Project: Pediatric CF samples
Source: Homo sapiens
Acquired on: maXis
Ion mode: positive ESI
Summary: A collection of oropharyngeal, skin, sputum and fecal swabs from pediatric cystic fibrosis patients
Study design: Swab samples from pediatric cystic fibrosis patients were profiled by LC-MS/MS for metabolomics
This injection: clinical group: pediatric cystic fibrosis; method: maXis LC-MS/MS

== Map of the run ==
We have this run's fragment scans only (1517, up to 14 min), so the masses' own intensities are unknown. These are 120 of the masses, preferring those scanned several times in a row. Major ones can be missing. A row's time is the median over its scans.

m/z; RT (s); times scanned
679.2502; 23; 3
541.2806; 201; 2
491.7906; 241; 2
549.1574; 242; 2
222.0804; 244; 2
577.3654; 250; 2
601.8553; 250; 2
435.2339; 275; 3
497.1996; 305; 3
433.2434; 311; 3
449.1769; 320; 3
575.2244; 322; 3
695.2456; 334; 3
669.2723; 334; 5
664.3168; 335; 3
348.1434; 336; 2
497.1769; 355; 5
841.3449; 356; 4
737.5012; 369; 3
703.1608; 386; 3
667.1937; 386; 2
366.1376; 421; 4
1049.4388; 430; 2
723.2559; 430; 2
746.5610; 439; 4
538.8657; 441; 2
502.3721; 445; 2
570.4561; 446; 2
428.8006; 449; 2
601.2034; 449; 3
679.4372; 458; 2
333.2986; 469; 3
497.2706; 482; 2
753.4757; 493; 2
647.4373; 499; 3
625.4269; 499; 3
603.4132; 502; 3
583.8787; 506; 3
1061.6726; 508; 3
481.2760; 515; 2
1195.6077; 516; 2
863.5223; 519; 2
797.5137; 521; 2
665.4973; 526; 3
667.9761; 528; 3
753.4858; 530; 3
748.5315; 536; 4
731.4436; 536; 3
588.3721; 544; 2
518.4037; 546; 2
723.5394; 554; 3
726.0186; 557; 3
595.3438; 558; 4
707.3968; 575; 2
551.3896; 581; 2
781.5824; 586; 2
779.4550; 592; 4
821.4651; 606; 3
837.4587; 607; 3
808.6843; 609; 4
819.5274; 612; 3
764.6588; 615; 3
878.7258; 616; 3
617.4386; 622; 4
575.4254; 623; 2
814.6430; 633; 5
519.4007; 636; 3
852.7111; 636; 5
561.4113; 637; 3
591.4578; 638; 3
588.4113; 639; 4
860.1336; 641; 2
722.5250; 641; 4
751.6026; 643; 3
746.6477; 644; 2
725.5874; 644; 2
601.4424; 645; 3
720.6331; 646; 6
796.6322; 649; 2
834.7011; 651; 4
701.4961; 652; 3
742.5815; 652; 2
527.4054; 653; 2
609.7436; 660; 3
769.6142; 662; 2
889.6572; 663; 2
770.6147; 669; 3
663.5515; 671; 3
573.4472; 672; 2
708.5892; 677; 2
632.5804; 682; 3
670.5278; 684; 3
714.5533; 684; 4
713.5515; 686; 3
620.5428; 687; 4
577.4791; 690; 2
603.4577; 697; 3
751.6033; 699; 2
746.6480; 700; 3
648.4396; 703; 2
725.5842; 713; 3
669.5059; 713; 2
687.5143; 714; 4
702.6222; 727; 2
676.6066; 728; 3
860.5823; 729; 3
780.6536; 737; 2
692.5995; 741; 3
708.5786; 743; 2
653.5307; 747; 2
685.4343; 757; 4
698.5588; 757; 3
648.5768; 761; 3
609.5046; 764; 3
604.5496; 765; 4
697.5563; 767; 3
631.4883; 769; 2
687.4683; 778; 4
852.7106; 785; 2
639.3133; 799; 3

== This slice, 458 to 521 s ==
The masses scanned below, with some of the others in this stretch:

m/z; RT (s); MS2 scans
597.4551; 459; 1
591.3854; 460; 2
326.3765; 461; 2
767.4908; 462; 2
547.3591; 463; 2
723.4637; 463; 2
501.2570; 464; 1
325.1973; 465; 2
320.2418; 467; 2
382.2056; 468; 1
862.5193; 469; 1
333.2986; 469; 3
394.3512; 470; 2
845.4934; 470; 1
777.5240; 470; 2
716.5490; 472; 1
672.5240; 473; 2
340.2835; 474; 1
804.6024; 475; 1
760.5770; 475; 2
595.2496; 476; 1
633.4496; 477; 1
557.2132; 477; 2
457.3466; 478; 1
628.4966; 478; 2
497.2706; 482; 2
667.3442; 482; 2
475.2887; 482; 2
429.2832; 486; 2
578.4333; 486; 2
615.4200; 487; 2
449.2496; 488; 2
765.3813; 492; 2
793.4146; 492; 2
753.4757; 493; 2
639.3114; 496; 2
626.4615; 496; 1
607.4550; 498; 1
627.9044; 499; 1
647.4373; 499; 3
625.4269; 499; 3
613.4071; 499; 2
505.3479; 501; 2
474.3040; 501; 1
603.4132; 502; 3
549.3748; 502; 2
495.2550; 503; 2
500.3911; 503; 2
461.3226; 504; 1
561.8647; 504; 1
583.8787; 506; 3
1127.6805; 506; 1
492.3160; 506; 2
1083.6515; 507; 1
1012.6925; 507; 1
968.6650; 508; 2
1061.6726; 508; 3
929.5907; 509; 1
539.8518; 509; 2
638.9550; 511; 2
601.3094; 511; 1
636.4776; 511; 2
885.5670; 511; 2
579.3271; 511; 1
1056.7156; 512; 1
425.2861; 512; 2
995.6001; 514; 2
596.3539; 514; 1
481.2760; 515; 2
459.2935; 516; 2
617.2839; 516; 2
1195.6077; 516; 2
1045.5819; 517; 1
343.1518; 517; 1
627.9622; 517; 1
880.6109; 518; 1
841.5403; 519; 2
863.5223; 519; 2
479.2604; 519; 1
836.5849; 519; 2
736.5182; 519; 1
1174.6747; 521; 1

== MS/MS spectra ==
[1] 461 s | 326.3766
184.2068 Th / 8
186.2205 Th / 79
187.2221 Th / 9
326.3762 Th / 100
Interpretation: [M]+ of C22H48N; a weak lead is Didecyl-dimethylammonium, CCCCCCCCCC[N+](C)(C)CCCCCCCCCC or something close to it. Class: Organonitrogen compounds. A better scan would help confirm this.
Peak formulas, by exact mass: 186.2205 = C12H28N+ | 326.3762 = C22H48N+ precursor

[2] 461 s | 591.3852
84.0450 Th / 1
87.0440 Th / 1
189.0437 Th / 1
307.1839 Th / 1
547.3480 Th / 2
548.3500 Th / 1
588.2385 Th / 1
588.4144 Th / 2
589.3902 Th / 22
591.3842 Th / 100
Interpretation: Low-mass fragments fit 87.0440 C4H7O2+, 84.0450 C4H6NO+.

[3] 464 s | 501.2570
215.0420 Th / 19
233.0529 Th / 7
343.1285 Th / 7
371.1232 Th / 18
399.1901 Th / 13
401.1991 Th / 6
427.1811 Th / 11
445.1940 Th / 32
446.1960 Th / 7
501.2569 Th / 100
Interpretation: Precursor loses C4H8 to 445.1940. Candidate ion formulas, none certain: C27H37N2O7+, score 0.17.

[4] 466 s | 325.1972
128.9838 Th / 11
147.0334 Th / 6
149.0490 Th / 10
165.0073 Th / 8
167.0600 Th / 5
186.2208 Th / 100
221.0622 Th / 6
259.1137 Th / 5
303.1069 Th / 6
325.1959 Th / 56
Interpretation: Best ion formula, uncertain: C16H30NaO5+. This ion alone may not settle the call. Much of the strong signal is not assigned to this ion.

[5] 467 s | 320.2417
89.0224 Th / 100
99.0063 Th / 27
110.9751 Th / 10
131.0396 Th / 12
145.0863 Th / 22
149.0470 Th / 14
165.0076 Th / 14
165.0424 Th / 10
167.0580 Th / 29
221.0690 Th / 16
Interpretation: Best ion formula, uncertain: C16H34NO5+. A better scan would help confirm this.

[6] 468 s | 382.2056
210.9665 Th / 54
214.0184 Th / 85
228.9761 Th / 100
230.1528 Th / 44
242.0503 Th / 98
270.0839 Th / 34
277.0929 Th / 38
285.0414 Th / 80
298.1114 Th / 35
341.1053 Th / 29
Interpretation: Unknown.

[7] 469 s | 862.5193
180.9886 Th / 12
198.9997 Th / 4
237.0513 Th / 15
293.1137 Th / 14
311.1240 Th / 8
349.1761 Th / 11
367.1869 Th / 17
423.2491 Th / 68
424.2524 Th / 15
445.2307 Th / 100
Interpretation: Best ion formula, uncertain: C40H82NO14P2+. This ion alone may not settle the call.
Peak formulas, by exact mass: 180.9886 = C4H6O6P+ | 237.0513 = C8H14O6P+ | 293.1137 = C12H22O6P+ | 311.1240 = C12H24O7P+ | 349.1761 = C16H30O6P+ | 367.1869 = C16H32O7P+ | 423.2491 = C20H40O7P+ | 445.2307 = C21H35NO9+•

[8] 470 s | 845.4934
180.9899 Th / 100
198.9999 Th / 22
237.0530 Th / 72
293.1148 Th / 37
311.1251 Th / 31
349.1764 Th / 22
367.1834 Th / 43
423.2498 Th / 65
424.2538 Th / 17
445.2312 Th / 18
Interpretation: Best ion formula, uncertain: C40H79O14P2+.
Peak formulas, by exact mass: 180.9899 = C4H6O6P+ | 198.9999 = C4H8O7P+ | 237.0530 = C15H9O3+ | 311.1251 = C12H24O7P+ | 349.1764 = C16H30O6P+

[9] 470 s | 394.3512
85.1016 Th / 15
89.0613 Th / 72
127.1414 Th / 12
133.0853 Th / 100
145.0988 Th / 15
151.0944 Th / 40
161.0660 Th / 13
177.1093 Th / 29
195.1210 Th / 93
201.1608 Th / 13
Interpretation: Best ion formula, uncertain: C21H48NO5+.

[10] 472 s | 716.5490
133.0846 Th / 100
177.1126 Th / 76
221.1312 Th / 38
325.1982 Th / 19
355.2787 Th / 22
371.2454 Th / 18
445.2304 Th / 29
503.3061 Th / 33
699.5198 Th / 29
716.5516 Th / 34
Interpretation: Likely formula C36H74O12 ([M+NH4]+, ion C36H78NO12+).
Peak formulas, by exact mass: 133.0846 = C6H13O3+ | 177.1126 = C8H17O4+ | 221.1312 = C17H17+ | 371.2454 = C23H33NO3+• | 503.3061 = C22H47O12+ | 699.5198 = C36H75O12+ (loss of NH3) | 716.5516 = C36H78NO12+ precursor
Chance of each structure for C36H74O12 [M+NH4]+: CCCCCCCCCCCCCCOCCOCCOCCOCCOCCOCCOCCOCCOCCOCCOCCO (11%) | CCCCCCCCOCCOCCOCCOCCOCCOCCOCCOCCOCCOCCOCCOCCCCCC (3%) | none of these (86%)

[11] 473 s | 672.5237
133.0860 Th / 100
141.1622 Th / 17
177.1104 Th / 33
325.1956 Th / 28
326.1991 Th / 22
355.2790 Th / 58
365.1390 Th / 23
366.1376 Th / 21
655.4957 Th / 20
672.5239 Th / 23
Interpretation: Best ion formula, uncertain: C34H74NO11+.

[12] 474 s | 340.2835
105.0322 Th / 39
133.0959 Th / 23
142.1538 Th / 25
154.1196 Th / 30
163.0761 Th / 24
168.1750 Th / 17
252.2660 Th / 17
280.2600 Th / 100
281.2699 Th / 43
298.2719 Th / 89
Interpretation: Composition C20H38NO3+; not identified further. Much of the strong signal is not assigned to this ion.

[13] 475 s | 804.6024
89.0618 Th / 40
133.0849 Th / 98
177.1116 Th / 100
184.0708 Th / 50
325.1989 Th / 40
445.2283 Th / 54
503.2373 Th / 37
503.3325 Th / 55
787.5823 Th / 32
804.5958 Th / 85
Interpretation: Unassigned.

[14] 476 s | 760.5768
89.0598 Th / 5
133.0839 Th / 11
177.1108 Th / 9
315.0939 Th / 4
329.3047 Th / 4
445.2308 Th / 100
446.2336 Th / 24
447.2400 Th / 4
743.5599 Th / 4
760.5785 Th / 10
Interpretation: Likely formula C38H78O13 ([M+NH4]+, ion C38H82NO13+). Much of the strong signal is not assigned to this ion.

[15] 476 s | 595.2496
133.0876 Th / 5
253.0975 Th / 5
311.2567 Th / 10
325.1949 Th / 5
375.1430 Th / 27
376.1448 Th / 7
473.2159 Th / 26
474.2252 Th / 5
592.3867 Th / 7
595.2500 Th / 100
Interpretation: Best ion formula, uncertain: C31H40NaO10+. A better scan would help confirm this.
Peak formulas, by exact mass: 311.2567 = C19H35O3+ | 325.1949 = C25H25+ | 375.1430 = C20H23O7+ | 473.2159 = C26H33O8+ | 474.2252 = C26H34O8+• | 595.2500 = C31H40NaO10+ precursor

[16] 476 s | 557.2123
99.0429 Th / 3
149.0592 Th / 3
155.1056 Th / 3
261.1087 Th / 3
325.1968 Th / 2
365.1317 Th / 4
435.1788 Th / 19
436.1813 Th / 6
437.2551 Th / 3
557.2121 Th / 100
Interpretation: Best ion formula, uncertain: C31H34NaO8+. A better scan would help confirm this.

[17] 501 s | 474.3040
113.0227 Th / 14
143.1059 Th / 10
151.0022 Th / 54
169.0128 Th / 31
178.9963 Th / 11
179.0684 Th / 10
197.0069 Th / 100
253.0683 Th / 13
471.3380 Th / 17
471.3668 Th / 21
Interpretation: Composition C24H44NO8+; not identified further.
Peak formulas, by exact mass: 113.0227 = C5H5O3+ | 143.1059 = C8H15O2+ | 169.0128 = C7H5O5+ | 197.0069 = C8H5O6+

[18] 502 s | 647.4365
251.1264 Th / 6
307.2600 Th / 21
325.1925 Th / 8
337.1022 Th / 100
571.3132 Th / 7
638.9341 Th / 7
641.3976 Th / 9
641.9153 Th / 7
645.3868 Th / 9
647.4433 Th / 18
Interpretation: Candidate ion formulas, none certain: C35H59N4O7+, score 0.14.

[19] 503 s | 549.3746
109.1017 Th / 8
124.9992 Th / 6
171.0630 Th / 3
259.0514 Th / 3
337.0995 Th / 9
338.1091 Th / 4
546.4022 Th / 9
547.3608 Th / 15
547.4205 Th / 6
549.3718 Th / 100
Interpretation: Best ion formula, uncertain: C30H54NaO7+. This ion alone may not settle the call.

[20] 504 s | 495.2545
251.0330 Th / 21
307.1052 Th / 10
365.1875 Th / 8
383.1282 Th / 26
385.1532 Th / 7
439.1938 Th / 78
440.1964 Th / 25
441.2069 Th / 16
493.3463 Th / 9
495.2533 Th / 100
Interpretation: Best ion formula, uncertain: C24H40NaO9+. This ion alone may not settle the call.
Peak formulas, by exact mass: 383.1282 = C16H24NaO9+ | 439.1938 = C20H32NaO9+ (loss of C4H8) | 441.2069 = C20H34NaO9+ (loss of C4H6) | 495.2533 = C24H40NaO9+ precursor

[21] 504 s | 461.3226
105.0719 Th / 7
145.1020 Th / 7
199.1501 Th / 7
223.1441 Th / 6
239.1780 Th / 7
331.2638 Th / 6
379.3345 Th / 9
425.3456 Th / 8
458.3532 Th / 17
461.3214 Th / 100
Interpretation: Precursor loses HCl to 425.3456.

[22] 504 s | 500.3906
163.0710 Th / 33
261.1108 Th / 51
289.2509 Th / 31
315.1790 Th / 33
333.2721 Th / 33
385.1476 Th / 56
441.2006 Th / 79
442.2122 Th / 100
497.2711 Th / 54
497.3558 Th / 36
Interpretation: Best ion formula, uncertain: C28H54NO6+. A better scan would help confirm this. Much of the strong signal is not assigned to this ion.

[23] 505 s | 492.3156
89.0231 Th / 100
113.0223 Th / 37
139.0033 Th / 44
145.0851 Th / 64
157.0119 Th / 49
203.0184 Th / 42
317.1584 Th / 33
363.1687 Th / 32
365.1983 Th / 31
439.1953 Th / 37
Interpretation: Composition C24H46NO9+; not identified further. A better scan would help confirm this.
Peak formulas, by exact mass: 89.0231 = C3H5O3+ | 113.0223 = C5H5O3+ | 145.0851 = C7H13O3+ | 157.0119 = C6H5O5+ | 203.0184 = C7H7O7+ | 317.1584 = C15H25O7+

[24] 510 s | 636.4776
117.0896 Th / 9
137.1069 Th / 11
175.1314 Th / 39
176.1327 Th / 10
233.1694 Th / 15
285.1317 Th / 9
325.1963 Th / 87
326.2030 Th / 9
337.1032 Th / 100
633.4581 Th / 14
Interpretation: Low-mass fragments fit 137.1069 C8H13N2+.

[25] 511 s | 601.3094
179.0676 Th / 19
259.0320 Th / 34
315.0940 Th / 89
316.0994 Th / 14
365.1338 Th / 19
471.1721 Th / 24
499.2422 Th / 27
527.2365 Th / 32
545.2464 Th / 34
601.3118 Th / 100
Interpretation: Likely formula C28H51O10P ([M+Na]+, ion C28H51NaO10P+).
Peak formulas, by exact mass: 179.0676 = C8H12NaO3+ | 471.1721 = C20H33NaO9P+ | 527.2365 = C24H41NaO9P+ (loss of C4H10O) | 545.2464 = C24H43NaO10P+ (loss of C4H8) | 601.3118 = C28H51NaO10P+ precursor

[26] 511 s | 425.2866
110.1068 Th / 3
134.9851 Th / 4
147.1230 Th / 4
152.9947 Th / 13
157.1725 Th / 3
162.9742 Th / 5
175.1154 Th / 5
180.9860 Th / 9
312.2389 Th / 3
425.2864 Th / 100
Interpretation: Best ion formula, uncertain: C22H42NaO6+. A better scan would help confirm this.

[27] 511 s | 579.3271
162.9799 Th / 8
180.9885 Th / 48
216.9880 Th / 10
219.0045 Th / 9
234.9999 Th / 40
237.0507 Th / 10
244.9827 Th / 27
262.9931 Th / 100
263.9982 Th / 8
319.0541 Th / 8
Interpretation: Elutes with scan 25, and together they fit one molecule, C28H51O10P, as [M+Na]+ there and [M+H]+ here. That would make the ion C28H52O10P+.
Peak formulas, by exact mass: 180.9885 = C4H6O6P+ | 216.9880 = C7H6O6P+ | 219.0045 = C7H8O6P+ | 234.9999 = C7H8O7P+ | 237.0507 = C8H14O6P+ | 244.9827 = C8H6O7P+ | 262.9931 = C8H8O8P+
Chance of each structure for C28H51O10P [M+H]+: CCCCOC(=O)CC(C(=O)OCCCC)P(=O)(OCCCC)C(CC(=O)OCCCC)C(=O)OCCCC (in silico) (18%) | none of these (82%)

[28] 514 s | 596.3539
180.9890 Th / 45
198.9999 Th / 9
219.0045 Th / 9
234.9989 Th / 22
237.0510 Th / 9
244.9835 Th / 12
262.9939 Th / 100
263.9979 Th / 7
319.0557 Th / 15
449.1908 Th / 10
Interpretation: Comes out with scan 25, and the two masses fit one molecule, C28H51O10P, as [M+Na]+ there and [M+NH4]+ here. That would make the ion C28H55NO10P+.
Peak formulas, by exact mass: 180.9890 = C4H6O6P+ | 198.9999 = C4H8O7P+ | 219.0045 = C7H8O6P+ | 234.9989 = C7H8O7P+ | 237.0510 = C8H14O6P+ | 244.9835 = C8H6O7P+ | 262.9939 = C8H8O8P+ | 319.0557 = C12H16O8P+

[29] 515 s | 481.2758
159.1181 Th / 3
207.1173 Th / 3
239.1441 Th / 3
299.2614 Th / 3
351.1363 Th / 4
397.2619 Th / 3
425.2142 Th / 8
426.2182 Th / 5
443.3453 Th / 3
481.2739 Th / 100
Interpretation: Composition C24H42NaO8+; not identified further. This ion alone may not settle the call.

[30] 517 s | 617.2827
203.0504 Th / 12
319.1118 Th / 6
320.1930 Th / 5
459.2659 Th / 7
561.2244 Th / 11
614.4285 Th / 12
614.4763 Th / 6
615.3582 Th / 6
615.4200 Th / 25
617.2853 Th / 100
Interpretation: Unassigned.

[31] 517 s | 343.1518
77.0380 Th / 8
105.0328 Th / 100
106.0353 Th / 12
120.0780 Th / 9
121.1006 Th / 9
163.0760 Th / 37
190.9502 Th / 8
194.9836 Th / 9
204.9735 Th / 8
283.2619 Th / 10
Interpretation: Likely Di(propylene glycol) dibenzoate, CC(COCC(C)OC(=O)c1ccccc1)OC(=O)c1ccccc1 or a close isomer (C20H22O5, [M+H]+). Class: Benzene and substituted derivatives.
Peak formulas, by exact mass: 77.0380 = C6H5+ | 105.0328 = C7H5O+ | 121.1006 = C9H13+
Chance of each structure for C20H22O5 [M+H]+: Di(propylene glycol) dibenzoate, CC(COCC(C)OC(=O)c1ccccc1)OC(=O)c1ccccc1 (28%) | 2-(2-benzoyloxypropoxy)propyl benzoate, CC(COC(=O)c1ccccc1)OCC(C)OC(=O)c1ccccc1 (15%) | 3-(3-benzoyloxypropoxy)propyl benzoate, O=C(OCCCOCCCOC(=O)c1ccccc1)c1ccccc1 (11%) | 2-(1-benzoyloxypropan-2-yloxy)propyl benzoate, CC(COC(=O)c1ccccc1)OC(C)COC(=O)c1ccccc1 (6%) | none of these (40%)

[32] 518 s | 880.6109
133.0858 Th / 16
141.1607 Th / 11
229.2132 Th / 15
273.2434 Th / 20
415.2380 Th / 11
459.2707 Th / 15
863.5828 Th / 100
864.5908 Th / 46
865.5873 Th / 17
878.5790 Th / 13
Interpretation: Precursor loses NH3 to 863.5828. Low-mass fragments fit 133.0858 C6H13O3+. Commonly read as 133.0858 (polyethylene glycol unit), though other structures fit.

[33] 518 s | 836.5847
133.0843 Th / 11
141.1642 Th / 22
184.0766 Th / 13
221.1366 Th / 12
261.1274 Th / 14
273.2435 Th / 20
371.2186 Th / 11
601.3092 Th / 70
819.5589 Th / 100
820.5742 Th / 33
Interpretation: Precursor loses NH3 to 819.5589. Low-mass fragments fit 141.1642 C10H21+.

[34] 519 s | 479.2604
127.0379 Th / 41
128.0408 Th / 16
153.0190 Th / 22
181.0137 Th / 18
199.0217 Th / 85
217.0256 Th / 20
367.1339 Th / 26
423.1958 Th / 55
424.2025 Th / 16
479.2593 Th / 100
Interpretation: Best ion formula, uncertain: C24H40NaO8+.
Peak formulas, by exact mass: 127.0379 = C6H7O3+ | 199.0217 = C6H8NaO6+ | 367.1339 = C16H24NaO8+ | 423.1958 = C20H32NaO8+ (loss of C4H8) | 479.2593 = C24H40NaO8+ precursor

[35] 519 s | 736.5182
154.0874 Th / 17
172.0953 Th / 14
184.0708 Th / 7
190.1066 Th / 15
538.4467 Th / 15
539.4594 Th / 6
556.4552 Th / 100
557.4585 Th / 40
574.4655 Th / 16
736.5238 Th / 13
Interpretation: Likely formula C38H73NO12 ([M+H]+, ion C38H74NO12+).
Peak formulas, by exact mass: 190.1066 = C8H16NO4+ | 538.4467 = C32H60NO5+ | 556.4552 = C32H62NO6+ | 574.4655 = C32H64NO7+ | 736.5238 = C38H74NO12+ precursor
Chance of each structure for C38H73NO12 [M+H]+: CCCCCCCCCCCCCCCCCCCCCCC(O)C(=O)NC(COC1OC(CO)C(O)C(O)C1O)C(O)C(O)CCCC(=O)O (in silico) (13%) | none of these (87%)

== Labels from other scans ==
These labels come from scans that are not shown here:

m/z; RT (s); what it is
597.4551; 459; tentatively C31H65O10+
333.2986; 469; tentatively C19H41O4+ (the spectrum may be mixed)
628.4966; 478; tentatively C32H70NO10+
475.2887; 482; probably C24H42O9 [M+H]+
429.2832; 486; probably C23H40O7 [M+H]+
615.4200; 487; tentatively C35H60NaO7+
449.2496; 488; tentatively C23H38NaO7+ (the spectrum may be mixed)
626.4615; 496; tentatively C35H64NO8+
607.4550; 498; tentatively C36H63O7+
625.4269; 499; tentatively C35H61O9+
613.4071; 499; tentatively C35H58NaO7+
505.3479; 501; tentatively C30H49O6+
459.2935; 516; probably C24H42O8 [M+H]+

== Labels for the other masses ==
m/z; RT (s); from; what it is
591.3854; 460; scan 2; unassigned
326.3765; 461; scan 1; tentatively Didecyl-dimethylammonium or an isomer, C22H48N [M]+, usually a lab contaminant
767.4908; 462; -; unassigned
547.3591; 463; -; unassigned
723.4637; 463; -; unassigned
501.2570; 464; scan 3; unassigned
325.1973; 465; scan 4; tentatively C16H30NaO5+ (the spectrum may be mixed)
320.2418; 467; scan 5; tentatively C16H34NO5+
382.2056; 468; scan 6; unassigned
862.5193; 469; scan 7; tentatively C40H82NO14P2+
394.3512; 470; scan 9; tentatively C21H48NO5+, in a PEG-type series, so probably a contaminant
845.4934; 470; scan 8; tentatively C40H79O14P2+
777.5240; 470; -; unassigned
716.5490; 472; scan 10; probably C36H74O12 [M+NH4]+
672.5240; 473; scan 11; tentatively C34H74NO11+
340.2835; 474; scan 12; probably C20H38NO3+ (the spectrum may be mixed)
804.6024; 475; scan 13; unassigned
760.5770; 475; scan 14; probably C38H78O13 [M+NH4]+ (the spectrum may be mixed)
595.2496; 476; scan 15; tentatively C31H40NaO10+
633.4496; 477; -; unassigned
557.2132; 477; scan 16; tentatively C31H34NaO8+
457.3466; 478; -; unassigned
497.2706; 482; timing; probably [M+Na]+ of the molecule that gives 475.2887 (C24H42O9)
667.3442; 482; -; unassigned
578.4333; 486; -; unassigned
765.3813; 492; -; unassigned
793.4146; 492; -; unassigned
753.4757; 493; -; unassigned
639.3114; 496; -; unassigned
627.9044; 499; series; probably an ethoxylated polymer, in a series 44.026 Da apart in neutral mass
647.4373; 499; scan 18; unassigned
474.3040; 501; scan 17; C24H44NO8+
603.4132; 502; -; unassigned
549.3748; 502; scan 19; tentatively C30H54NaO7+
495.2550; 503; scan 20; tentatively C24H40NaO9+
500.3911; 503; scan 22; tentatively C28H54NO6+ (the spectrum may be mixed)
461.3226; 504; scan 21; unassigned
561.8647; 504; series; probably an ethoxylated polymer, in a series 44.026 Da apart in neutral mass
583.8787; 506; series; probably an ethoxylated polymer, in a series 44.026 Da apart in neutral mass
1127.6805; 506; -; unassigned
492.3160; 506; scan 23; probably C24H46NO9+
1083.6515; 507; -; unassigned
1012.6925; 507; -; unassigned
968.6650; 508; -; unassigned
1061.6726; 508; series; probably an ethoxylated polymer, in a series 44.026 Da apart in neutral mass
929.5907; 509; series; probably an ethoxylated polymer, in a series 44.026 Da apart in neutral mass
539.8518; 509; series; probably an ethoxylated polymer, in a series 44.026 Da apart in neutral mass
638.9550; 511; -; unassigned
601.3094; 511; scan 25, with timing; probably [M+Na]+ of the molecule that gives 579.3271 (C28H51O10P)
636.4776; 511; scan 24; unassigned
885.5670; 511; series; probably an ethoxylated polymer, in a series 44.026 Da apart in neutral mass
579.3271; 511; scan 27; probably C28H51O10P [M+H]+
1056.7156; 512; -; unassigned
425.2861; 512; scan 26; tentatively C22H42NaO6+
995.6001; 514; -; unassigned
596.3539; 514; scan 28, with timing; probably [M+NH4]+ of the molecule that gives 579.3271 (C28H51O10P)
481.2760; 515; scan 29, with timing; probably [M+Na]+ of the molecule that gives 459.2935 (C24H42O8)
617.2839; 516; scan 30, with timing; probably [M+K]+ of the molecule that gives 579.3271 (C28H51O10P)
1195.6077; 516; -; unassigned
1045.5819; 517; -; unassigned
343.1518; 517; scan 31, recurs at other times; likely Di(propylene glycol) dibenzoate or an isomer, C20H22O5 [M+H]+, usually a lab contaminant (perhaps background, or a peak's tail)
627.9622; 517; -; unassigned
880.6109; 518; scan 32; unassigned
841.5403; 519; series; probably an ethoxylated polymer, in a series 44.026 Da apart in neutral mass
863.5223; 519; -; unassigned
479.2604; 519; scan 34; tentatively C24H40NaO8+
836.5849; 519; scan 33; unassigned
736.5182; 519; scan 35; probably C38H73NO12 [M+H]+
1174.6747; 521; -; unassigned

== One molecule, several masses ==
- At 482 s, 2 masses probably come from one molecule, C24H42O9: 475.2887 [M+H]+ and 497.2706 [M+Na]+.
- At 511 s, 4 masses probably come from one molecule, C28H51O10P: 579.3271 [M+H]+, 601.3094 [M+Na]+, 596.3539 [M+NH4]+ and 617.2839 [M+K]+.
- At 516 s, 2 masses probably come from one molecule, C24H42O8: 459.2935 [M+H]+ and 481.2760 [M+Na]+.